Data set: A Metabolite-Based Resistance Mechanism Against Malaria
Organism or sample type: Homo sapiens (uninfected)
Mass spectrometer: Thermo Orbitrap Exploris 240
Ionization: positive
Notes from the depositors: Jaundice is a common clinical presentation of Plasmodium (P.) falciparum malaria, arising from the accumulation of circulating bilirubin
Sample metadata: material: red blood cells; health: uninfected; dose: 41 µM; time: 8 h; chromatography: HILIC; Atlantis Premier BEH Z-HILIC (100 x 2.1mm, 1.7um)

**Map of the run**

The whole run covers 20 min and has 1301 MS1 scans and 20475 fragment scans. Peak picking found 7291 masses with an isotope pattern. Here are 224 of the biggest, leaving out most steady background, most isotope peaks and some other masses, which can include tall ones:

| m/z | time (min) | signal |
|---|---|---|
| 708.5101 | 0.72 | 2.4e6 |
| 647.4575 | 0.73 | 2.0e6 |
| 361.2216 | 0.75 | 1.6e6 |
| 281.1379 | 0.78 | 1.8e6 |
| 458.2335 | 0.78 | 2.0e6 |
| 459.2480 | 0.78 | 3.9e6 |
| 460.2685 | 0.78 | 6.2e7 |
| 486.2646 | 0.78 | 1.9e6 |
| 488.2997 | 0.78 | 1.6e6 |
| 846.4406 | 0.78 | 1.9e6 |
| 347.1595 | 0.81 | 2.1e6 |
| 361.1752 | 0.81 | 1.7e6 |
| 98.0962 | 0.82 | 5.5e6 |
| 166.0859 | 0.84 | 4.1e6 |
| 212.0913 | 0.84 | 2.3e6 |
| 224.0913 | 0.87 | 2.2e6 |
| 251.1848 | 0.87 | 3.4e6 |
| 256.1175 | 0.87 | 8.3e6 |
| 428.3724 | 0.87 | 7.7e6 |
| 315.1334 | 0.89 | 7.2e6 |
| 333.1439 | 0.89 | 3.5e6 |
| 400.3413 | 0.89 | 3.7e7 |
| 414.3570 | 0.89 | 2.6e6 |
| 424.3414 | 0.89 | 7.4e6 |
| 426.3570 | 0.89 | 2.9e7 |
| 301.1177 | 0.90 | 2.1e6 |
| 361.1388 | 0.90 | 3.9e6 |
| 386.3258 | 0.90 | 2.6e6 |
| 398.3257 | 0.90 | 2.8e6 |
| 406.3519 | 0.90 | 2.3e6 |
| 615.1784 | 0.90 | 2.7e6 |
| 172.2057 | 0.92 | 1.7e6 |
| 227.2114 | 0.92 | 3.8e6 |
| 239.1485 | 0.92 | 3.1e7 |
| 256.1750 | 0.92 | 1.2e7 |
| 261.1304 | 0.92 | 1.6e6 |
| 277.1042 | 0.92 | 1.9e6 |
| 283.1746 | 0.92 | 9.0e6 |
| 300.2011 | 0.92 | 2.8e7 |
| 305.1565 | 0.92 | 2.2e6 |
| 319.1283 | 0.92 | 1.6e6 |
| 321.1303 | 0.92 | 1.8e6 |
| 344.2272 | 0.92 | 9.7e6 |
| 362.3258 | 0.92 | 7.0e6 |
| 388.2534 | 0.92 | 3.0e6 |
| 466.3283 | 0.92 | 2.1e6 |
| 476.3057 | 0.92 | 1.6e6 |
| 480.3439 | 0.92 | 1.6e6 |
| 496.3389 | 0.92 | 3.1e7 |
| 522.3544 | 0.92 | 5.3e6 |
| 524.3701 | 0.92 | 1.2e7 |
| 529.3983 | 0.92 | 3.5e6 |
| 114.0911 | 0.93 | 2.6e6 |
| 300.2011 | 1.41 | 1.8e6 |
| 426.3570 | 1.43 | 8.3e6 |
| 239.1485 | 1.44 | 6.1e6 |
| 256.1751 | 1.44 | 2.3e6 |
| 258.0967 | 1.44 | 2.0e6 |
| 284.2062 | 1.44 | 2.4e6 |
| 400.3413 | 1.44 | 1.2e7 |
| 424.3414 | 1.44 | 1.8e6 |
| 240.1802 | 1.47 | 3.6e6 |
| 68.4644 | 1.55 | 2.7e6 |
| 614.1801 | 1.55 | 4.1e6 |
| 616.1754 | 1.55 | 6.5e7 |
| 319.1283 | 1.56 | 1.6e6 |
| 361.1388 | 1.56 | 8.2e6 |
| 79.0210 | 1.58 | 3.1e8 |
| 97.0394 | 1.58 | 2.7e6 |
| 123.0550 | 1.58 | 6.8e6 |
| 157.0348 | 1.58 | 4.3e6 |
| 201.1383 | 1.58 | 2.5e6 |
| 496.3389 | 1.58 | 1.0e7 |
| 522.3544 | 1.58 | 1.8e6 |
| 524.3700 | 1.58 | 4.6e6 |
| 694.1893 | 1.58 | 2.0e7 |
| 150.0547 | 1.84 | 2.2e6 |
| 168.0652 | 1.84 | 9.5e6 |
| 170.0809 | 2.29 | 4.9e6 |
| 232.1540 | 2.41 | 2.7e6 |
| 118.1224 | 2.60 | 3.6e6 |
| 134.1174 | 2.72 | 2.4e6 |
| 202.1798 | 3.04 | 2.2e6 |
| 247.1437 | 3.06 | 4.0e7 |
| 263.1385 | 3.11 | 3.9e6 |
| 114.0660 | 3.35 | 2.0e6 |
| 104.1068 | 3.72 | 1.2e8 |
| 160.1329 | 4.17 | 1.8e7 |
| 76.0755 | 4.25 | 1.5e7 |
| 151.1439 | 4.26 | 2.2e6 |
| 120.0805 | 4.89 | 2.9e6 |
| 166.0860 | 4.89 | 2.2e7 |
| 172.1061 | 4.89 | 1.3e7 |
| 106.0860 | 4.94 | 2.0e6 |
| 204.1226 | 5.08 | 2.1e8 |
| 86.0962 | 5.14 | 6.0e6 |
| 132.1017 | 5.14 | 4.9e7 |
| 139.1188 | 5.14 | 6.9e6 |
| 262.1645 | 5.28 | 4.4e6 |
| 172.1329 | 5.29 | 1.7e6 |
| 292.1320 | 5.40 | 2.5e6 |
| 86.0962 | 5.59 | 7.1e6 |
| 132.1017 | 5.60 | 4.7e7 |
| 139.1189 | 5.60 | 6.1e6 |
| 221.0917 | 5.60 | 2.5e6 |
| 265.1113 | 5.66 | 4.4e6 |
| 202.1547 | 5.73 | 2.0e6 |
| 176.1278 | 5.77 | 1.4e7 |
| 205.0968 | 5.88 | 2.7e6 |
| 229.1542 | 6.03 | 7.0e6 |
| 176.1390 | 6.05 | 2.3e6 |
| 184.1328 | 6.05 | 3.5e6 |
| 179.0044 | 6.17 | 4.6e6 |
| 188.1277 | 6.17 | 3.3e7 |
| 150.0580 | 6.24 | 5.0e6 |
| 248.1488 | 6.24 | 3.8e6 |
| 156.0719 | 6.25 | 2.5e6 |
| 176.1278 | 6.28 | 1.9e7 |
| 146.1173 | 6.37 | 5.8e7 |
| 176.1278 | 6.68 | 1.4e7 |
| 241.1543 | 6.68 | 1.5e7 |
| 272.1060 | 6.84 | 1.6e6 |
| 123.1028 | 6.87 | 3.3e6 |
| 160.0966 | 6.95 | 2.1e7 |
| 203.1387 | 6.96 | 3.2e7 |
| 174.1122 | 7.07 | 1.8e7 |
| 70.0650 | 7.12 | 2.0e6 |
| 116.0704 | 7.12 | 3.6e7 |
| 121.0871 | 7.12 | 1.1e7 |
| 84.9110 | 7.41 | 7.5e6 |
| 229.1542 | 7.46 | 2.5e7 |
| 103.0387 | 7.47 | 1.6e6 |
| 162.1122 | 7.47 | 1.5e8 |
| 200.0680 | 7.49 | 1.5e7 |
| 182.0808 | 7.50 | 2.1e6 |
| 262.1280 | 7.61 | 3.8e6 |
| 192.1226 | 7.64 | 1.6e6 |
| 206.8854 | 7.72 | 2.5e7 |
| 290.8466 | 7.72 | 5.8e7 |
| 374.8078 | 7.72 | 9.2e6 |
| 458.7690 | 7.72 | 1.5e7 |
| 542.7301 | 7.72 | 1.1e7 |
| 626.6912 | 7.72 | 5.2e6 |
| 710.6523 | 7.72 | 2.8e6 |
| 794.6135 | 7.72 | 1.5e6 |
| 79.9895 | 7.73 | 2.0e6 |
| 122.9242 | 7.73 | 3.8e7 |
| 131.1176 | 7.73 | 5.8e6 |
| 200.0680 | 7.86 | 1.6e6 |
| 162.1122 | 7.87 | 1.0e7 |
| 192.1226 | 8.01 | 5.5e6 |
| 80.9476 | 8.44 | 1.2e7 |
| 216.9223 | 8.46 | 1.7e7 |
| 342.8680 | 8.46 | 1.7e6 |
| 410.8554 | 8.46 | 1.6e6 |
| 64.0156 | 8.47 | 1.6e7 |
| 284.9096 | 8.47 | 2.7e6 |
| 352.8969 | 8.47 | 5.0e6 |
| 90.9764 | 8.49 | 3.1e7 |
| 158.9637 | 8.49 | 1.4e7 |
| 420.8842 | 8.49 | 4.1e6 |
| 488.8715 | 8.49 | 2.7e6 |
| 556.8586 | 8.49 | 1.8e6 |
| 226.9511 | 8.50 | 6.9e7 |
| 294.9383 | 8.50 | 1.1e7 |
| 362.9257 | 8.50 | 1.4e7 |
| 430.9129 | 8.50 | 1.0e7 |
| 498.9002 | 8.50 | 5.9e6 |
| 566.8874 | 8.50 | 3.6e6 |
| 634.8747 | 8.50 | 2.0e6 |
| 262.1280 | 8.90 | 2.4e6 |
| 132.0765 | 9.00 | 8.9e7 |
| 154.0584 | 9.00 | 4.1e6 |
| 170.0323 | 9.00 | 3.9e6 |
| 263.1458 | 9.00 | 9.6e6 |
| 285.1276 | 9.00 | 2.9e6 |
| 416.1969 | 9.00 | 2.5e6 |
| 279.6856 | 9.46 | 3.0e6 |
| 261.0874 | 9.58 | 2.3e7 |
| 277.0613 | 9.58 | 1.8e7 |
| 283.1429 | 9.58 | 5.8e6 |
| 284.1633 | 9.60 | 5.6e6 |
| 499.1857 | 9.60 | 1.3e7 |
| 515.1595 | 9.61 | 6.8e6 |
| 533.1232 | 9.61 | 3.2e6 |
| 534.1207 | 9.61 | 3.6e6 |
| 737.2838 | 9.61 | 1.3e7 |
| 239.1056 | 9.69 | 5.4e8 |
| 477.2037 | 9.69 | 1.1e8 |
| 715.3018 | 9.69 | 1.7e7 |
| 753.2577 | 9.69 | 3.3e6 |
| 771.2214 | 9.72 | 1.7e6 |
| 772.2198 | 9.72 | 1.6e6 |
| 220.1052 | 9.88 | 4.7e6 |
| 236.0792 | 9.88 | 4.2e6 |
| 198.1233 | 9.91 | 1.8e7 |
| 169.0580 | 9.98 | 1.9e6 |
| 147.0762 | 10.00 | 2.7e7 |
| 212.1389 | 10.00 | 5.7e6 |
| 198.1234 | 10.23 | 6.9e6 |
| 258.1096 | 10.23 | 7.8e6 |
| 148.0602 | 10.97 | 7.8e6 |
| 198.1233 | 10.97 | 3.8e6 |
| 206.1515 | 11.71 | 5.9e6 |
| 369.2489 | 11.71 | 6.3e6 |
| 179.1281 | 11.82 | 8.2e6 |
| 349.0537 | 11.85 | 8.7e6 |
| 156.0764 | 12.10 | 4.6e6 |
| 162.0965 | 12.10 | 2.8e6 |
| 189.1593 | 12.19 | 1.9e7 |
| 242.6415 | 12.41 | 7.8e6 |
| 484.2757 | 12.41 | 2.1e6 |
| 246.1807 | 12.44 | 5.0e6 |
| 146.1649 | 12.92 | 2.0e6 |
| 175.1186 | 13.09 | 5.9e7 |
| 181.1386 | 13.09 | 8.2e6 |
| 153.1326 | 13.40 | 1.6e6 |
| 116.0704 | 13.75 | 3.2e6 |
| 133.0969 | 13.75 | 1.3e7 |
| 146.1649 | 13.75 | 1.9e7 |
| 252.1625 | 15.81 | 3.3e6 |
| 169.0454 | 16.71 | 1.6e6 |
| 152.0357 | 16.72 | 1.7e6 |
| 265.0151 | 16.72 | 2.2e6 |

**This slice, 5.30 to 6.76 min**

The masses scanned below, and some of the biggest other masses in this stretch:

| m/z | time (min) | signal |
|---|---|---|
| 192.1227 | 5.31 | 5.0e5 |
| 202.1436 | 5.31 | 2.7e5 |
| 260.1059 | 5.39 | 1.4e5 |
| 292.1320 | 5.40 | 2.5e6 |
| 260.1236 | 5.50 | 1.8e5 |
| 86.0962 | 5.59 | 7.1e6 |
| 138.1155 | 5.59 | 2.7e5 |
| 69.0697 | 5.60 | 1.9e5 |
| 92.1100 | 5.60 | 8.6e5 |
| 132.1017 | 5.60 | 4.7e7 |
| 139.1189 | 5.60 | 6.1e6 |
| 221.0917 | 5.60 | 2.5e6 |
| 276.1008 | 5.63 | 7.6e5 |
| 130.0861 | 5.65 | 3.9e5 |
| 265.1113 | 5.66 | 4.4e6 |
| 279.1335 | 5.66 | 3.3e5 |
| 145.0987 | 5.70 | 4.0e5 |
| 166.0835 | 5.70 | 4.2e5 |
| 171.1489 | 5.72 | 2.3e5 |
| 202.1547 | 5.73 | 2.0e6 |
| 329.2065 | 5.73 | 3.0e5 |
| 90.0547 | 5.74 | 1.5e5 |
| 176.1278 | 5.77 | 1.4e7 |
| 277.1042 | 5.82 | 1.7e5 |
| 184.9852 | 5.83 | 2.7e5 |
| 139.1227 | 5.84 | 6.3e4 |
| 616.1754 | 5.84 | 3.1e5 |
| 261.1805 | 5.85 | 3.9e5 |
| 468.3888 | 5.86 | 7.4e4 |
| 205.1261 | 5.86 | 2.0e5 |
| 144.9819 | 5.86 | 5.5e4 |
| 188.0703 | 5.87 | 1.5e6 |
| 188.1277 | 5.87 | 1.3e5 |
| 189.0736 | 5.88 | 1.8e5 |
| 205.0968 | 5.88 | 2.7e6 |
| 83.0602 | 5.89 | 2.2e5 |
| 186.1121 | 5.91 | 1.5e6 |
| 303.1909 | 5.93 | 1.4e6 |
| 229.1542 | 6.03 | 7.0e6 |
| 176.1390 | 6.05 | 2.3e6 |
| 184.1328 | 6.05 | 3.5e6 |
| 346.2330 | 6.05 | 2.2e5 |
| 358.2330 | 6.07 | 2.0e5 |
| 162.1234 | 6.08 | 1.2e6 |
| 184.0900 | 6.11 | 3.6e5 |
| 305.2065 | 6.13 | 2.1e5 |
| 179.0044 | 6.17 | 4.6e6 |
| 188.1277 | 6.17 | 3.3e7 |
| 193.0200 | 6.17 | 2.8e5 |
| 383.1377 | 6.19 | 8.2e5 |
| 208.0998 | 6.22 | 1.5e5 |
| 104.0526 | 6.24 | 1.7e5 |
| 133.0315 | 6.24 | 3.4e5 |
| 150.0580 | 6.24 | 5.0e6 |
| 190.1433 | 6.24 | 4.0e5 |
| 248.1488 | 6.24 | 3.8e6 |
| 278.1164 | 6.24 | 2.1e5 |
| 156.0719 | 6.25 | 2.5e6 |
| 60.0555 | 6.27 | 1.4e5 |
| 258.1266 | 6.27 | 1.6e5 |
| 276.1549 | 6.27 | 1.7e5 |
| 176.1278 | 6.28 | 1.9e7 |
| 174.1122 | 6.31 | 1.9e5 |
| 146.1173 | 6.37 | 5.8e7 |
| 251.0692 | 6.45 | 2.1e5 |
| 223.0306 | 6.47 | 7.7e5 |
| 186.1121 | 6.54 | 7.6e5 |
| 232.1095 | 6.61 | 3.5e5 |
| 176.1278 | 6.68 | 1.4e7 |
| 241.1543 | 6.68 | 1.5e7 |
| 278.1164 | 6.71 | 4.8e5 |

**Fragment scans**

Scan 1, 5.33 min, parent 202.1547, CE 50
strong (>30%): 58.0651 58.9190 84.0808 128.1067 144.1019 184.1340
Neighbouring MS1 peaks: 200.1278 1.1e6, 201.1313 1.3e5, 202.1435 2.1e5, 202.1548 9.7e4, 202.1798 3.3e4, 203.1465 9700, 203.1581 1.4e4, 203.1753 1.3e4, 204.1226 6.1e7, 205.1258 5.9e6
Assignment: Tentative composition C9H20N3O2+. The spectrum may be mixed.
Peak assignments: 58.0651 C3H8N+; 84.0808 C5H10N+; 128.1067 C7H14NO+ (C2H6N2O lost); 144.1019 C7H14NO2+ (C2H6N2 lost)

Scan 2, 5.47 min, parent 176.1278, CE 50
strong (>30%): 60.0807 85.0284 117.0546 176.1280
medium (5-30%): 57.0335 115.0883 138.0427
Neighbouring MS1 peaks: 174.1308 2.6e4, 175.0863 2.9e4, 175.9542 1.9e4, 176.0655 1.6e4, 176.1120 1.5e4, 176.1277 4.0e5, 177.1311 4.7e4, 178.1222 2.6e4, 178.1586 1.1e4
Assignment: The ion is C8H18NO3+.
Peak assignments: 57.0335 C3H5O+; 60.0807 C3H10N+; 85.0284 C4H5O2+; 117.0546 C5H9O3+ (C3H9N lost); 176.1280 C8H18NO3+ (precursor)
Possible structures for C8H18NO3 [M]+ (probability): 0.11 (3-carboxy-2-methoxypropyl)-trimethylazanium, COC(CC(=O)O)C[N+](C)(C)C; 0.04 [(2R)-2-hydroxy-4-methoxy-4-oxobutyl]-trimethylazanium, COC(=O)CC(O)C[N+](C)(C)C; 0.85 none of these

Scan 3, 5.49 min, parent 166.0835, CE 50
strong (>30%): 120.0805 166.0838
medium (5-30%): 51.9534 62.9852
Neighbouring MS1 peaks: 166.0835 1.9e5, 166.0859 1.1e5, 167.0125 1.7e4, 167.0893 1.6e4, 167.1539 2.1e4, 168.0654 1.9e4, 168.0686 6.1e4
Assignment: The ion is C7H13NNaO2+. This ion alone may not settle the call.

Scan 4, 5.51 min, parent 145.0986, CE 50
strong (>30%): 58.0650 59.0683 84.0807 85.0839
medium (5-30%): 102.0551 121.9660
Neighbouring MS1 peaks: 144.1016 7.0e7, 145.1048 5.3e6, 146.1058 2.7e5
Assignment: No annotation. The spectrum may be mixed.

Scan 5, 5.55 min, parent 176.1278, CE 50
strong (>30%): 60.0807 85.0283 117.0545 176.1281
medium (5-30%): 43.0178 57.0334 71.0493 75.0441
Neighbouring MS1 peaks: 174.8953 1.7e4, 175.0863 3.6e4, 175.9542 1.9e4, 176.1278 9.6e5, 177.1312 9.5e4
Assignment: The ion is C8H18NO3+.
Peak assignments: 43.0178 C2H3O+; 57.0334 C3H5O+; 60.0807 C3H10N+; 71.0493 C4H7O+; 75.0441 C3H7O2+; 85.0283 C4H5O2+; 117.0545 C5H9O3+ (C3H9N lost); 176.1281 C8H18NO3+ (precursor)

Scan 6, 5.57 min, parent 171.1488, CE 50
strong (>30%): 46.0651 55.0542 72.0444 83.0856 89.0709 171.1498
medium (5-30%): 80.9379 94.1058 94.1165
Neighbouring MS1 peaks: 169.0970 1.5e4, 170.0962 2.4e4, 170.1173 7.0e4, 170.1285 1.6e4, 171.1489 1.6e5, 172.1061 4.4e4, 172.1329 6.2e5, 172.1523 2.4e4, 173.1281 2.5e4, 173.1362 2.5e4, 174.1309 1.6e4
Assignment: Best structure, with high confidence: 3-Cyclohexyl-1,1-dimethylurea, CN(C)C(=O)NC1CCCCC1 (C9H18N2O, [M+H]+). Likely class: Organic carbonic acids and derivatives.
Peak assignments: 46.0651 C2H8N+; 55.0542 C4H7+; 72.0444 C3H6NO+ (C6H13N lost); 83.0856 C6H11+ (piece *C1CCCCC1); 89.0709 C3H9N2O+ (C6H10 lost); 171.1498 C9H19N2O+ (precursor)
Possible structures for C9H18N2O [M+H]+ (probability): 0.91 3-Cyclohexyl-1,1-dimethylurea, CN(C)C(=O)NC1CCCCC1; 0.09 none of these

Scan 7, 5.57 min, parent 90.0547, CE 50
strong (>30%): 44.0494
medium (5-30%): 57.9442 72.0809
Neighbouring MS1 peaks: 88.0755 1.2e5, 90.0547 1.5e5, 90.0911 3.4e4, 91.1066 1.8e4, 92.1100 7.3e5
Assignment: C3H8NO2+; most likely C3H7NO2 as [M+H]+. No structure assigned.
Peak assignments: 44.0494 C2H6N+ (CH2O2 lost)

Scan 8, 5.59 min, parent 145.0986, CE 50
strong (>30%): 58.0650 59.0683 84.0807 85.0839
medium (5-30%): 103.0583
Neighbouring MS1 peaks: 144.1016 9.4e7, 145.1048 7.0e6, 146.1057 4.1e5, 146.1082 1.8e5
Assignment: Unknown. The spectrum may be mixed.

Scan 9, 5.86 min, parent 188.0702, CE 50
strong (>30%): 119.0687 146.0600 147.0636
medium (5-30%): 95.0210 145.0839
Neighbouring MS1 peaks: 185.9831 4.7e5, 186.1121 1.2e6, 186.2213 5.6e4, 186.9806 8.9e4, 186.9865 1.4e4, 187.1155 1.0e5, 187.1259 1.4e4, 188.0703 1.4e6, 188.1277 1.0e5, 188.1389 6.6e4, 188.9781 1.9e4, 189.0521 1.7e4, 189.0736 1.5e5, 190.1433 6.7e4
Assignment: Reads as siloxane background ion.

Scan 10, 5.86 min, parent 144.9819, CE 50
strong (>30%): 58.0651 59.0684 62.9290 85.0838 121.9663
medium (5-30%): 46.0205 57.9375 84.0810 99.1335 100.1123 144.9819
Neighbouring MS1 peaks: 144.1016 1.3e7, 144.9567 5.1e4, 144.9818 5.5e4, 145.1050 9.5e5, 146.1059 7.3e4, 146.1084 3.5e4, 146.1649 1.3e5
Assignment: Reads as inorganic or metal-containing ion. A better scan would help confirm this. The spectrum may be mixed.

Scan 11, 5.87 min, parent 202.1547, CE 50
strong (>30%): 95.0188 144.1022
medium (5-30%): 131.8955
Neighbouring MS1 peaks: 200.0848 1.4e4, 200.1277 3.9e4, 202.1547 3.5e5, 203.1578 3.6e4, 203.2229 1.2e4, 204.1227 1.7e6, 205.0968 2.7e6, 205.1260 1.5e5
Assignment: Tentative composition C9H20N3O2+.
Peak assignments: 144.1022 C7H14NO2+ (C2H6N2 lost)

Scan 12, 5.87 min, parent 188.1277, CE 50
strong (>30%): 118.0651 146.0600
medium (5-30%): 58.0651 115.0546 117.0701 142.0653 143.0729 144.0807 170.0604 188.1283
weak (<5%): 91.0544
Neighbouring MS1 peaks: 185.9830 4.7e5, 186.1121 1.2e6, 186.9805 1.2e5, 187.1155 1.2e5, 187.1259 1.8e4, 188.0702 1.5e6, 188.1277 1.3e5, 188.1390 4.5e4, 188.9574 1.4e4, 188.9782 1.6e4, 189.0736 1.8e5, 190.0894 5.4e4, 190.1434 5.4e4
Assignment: Tentative composition C9H18NO3+. A better scan would help confirm this. Some main peaks are unassigned, so the spectrum may be mixed. The spectrum may be mixed.

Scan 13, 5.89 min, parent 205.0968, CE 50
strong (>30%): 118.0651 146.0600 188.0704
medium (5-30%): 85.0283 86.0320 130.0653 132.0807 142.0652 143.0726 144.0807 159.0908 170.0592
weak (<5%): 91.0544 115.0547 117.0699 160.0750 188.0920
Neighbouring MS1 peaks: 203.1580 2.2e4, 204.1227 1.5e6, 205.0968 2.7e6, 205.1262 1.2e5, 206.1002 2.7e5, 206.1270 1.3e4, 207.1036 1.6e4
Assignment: Tryptophan, C11H12N2O2, [M+H]+, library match (level 2). SMILES NC(Cc1c[nH]c2ccccc12)C(=O)O.
Peak assignments: 91.0544 C7H7+; 115.0547 C9H7+ (C2H6N2O2 lost); 117.0699 C9H9+ (C2H4N2O2 lost); 118.0651 C8H8N+ (piece *c1c[nH]c2ccccc12); 130.0653 C9H8N+ indolylmethyl (quinolinium); 132.0807 C9H10N+ (piece *Cc1c[nH]c2ccccc12); 142.0652 C10H8N+ (CH5NO2 lost); 144.0807 C10H10N+ (CH3NO2 lost); 146.0600 C9H8NO+ (C2H5NO lost); 159.0908 C10H11N2+ tryptophan immonium; 160.0750 C10H10NO+ (CH3NO lost); 170.0592 C11H8NO+ (H2O + NH3 lost); 188.0704 C11H10NO2+ (NH3 lost)

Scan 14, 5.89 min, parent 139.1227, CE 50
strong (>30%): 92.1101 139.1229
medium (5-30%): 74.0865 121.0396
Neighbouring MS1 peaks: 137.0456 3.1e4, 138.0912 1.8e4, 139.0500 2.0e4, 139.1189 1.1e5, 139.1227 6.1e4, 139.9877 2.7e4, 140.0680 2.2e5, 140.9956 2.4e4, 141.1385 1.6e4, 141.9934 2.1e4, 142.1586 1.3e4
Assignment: The ion is C8H15N2+. A better scan would help confirm this. Some main peaks are unassigned, so the spectrum may be mixed. The spectrum may be mixed.

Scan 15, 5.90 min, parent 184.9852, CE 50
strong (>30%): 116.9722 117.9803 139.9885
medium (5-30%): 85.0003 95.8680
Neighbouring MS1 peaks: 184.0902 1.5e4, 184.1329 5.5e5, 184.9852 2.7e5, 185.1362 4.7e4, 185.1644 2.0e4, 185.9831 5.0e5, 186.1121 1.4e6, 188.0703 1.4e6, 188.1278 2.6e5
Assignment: Reads as inorganic or metal-containing ion.

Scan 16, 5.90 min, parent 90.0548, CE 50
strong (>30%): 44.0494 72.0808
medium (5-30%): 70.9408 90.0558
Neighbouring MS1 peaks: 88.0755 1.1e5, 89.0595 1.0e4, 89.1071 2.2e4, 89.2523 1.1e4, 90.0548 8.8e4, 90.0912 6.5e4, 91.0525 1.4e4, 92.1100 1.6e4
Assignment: C3H8NO2+; most likely C3H7NO2 as [M+H]+. No structure assigned.
Peak assignments: 44.0494 C2H6N+ (CH2O2 lost); 90.0558 C3H8NO2+ (precursor)
Possible structures for C3H7NO2 [M+H]+ (probability): 0.14 Alanine, CC(N)C(=O)O; 0.04 beta-Alanine, NCCC(=O)O; 0.04 Sarcosine, CNCC(=O)O; 0.78 none of these

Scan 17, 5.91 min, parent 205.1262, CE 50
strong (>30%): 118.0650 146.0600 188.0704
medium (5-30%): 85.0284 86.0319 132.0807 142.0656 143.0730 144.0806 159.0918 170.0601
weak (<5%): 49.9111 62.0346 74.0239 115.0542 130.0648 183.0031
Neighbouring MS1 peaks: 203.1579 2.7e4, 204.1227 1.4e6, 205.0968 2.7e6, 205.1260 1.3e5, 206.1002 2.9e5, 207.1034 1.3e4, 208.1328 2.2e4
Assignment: The ion is C9H18NO4+. What was isolated is the M+1 isotope of that ion. The spectrum may be mixed.

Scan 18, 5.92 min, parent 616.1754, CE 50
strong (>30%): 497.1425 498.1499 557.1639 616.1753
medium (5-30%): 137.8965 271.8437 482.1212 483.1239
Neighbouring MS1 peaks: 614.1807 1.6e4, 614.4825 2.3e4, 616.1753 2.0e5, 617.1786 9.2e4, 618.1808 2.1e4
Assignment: Candidate ion formulas, none certain: C24H36NNaO14P+ 0.28.

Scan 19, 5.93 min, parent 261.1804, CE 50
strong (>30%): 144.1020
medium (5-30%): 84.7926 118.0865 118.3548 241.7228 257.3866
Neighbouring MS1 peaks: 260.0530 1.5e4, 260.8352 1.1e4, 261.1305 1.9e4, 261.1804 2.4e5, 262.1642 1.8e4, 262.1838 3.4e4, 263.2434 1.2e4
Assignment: The ion is C12H25N2O4+. Likely class: Carboxylic acids and derivatives.
Peak assignments: 118.0865 C5H12NO2+; 144.1020 C7H14NO2+

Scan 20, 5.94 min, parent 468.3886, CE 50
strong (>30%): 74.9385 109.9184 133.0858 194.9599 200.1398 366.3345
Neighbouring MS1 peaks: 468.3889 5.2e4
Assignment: Tentative composition C24H54NO7+. A better scan would help confirm this.

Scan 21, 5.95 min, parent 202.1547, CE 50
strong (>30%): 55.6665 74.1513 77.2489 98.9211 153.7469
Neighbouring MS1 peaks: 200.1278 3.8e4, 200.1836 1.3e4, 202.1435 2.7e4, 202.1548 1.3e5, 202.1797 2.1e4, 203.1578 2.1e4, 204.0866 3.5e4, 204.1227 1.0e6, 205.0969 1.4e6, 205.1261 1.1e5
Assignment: Tentative composition C9H20N3O2+. A better scan would help confirm this. Some main peaks are unassigned, so the spectrum may be mixed.

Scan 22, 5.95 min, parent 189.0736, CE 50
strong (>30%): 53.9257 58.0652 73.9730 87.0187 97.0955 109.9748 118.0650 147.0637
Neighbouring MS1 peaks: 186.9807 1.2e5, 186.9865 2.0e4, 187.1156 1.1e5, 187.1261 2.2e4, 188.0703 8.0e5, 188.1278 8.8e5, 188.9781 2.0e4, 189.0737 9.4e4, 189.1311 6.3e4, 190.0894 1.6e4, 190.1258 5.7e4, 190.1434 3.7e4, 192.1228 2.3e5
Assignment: The ion is C11H10NO2+. What was isolated is the M+1 isotope of that ion.

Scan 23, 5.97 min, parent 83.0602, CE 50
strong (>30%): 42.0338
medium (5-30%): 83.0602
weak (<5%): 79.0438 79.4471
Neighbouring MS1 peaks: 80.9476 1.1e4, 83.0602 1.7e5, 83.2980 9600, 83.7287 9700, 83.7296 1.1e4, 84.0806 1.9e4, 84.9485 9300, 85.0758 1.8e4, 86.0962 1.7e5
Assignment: The ion is C4H7N2+. A better scan would help confirm this.
Peak assignments: 42.0338 C2H4N+ (C2H3N lost); 83.0602 C4H7N2+ (precursor)

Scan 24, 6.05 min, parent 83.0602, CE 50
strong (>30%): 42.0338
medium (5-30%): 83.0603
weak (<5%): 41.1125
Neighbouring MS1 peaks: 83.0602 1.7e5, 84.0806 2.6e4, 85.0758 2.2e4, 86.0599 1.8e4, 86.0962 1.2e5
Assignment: The ion is C4H7N2+. A better scan would help confirm this.
Peak assignments: 42.0338 C2H4N+ (C2H3N lost); 83.0603 C4H7N2+ (precursor)

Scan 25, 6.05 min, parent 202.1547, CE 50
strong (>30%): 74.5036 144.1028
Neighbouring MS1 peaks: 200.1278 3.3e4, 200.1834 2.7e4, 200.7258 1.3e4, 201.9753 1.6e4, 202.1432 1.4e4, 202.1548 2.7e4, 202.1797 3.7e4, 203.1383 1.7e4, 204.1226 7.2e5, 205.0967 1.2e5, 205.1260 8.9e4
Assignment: The ion is C9H20N3O2+. A better scan would help confirm this. The spectrum may be mixed.

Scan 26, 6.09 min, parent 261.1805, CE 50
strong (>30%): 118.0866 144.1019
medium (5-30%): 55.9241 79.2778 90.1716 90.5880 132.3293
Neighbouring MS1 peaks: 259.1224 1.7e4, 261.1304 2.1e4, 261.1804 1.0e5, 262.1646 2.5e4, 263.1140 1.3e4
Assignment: C12H25N2O4+; most likely C12H24N2O4 as [M+H]+. No structure assigned. Some main peaks are unassigned, so the spectrum may be mixed.

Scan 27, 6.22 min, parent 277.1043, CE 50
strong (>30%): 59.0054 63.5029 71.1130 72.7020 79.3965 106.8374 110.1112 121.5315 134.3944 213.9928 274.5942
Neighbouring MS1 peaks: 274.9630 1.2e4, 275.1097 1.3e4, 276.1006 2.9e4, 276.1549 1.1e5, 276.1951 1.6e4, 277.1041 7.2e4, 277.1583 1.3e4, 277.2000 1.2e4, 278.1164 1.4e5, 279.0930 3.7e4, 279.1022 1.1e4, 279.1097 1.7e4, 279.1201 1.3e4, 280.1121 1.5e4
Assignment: Tentative composition C10H22KO6+. This ion alone may not settle the call. Some main peaks are unassigned, so the spectrum may be mixed.

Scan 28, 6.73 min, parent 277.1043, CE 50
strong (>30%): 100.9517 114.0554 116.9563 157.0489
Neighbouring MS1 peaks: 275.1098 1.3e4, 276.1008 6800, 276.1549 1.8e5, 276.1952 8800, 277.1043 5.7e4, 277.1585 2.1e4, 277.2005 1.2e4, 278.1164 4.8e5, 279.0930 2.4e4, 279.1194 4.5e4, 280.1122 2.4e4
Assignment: The ion is C10H22KO6+. This ion alone may not settle the call. Some main peaks are unassigned, so the spectrum may be mixed.

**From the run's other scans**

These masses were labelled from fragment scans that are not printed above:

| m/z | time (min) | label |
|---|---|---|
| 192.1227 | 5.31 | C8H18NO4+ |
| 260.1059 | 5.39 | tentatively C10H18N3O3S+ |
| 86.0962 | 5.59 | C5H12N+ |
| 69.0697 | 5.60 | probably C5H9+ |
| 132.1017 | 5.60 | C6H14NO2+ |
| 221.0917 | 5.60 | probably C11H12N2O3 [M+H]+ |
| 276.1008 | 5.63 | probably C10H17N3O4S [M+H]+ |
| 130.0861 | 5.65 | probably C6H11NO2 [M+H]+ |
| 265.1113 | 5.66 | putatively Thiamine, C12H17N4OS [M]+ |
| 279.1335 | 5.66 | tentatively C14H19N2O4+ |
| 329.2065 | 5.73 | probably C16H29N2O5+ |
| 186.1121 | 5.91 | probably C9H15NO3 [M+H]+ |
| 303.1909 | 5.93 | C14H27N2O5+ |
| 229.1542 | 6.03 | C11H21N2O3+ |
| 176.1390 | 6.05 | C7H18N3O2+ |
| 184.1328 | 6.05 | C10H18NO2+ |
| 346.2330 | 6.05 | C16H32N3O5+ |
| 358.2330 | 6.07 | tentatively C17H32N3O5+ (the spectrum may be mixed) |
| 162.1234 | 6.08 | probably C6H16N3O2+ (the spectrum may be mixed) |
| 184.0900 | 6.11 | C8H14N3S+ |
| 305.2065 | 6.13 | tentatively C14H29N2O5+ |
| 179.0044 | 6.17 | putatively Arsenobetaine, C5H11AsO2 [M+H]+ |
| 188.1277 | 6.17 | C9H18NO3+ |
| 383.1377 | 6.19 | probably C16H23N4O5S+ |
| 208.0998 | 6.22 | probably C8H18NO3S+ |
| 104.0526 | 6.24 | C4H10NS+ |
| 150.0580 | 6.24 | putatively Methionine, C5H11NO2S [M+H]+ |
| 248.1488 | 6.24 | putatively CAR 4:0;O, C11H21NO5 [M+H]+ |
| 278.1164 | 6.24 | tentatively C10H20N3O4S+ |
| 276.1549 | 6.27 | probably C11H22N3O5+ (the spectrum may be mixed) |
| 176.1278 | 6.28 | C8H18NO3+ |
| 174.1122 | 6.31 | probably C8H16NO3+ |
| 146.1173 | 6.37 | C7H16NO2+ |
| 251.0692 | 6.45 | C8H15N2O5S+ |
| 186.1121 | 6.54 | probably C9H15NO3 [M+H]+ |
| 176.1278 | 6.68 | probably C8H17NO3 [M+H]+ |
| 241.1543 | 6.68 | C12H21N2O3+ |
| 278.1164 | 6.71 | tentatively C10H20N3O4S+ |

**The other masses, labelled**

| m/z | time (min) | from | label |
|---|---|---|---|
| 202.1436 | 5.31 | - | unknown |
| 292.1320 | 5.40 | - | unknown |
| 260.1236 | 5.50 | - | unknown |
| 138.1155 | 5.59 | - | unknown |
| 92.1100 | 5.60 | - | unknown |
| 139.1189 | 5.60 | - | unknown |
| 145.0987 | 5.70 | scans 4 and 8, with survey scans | probably an isotope peak of 144.1017 |
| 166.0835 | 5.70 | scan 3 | probably C7H13NNaO2+ |
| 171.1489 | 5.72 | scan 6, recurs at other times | 3-Cyclohexyl-1,1-dimethylurea, C9H18N2O [M+H]+ (perhaps background, or a peak's tail) |
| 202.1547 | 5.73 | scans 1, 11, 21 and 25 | tentatively C9H20N3O2+ (the spectrum may be mixed) |
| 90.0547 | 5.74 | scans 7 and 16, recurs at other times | probably C3H7NO2 [M+H]+ (perhaps background, or a peak's tail) |
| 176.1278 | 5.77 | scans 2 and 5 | C8H18NO3+ |
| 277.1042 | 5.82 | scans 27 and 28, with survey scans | probably an isotope peak of 276.1008, and not the ion that its scan alone suggests |
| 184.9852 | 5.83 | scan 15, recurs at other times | probably an inorganic or metal-containing ion (perhaps background, or a peak's tail) |
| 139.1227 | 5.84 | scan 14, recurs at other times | probably C8H15N2+ (the spectrum may be mixed) (perhaps background, or a peak's tail) |
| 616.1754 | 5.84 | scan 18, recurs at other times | unknown (perhaps background, or a peak's tail) |
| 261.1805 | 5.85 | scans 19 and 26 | probably C12H24N2O4 [M+H]+ (the spectrum may be mixed) |
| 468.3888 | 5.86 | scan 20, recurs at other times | tentatively C24H54NO7+ (perhaps background, or a peak's tail) |
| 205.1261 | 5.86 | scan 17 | perhaps an isotope peak of C9H18NO4+ |
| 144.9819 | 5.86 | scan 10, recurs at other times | probably an inorganic or metal-containing ion (perhaps background, or a peak's tail) |
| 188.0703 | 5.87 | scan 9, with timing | probably [M+H-NH3]+ of the molecule that gives 205.0968 (putatively Tryptophan) |
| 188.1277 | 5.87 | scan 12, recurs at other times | tentatively C9H18NO3+ (the spectrum may be mixed) (perhaps background, or a peak's tail) |
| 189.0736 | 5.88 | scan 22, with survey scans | probably an isotope peak of 188.0703 |
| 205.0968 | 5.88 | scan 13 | putatively Tryptophan, C11H12N2O2 [M+H]+ |
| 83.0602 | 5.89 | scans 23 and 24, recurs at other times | probably C4H7N2+ (perhaps background, or a peak's tail) |
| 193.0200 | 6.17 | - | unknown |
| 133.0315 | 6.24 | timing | probably [M+H-NH3]+ of the molecule that gives 150.0580 (putatively Methionine) |
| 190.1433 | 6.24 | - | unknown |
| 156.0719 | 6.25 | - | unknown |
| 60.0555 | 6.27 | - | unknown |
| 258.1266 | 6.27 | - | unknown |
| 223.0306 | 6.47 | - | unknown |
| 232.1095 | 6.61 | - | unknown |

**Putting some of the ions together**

- At 5.88 min, 2 masses probably come from one molecule, putatively Tryptophan (C11H12N2O2): 205.0968 [M+H]+ and 188.0703 [M+H-NH3]+.
- At 6.24 min, 2 masses probably come from one molecule, putatively Methionine (C5H11NO2S): 150.0580 [M+H]+ and 133.0315 [M+H-NH3]+.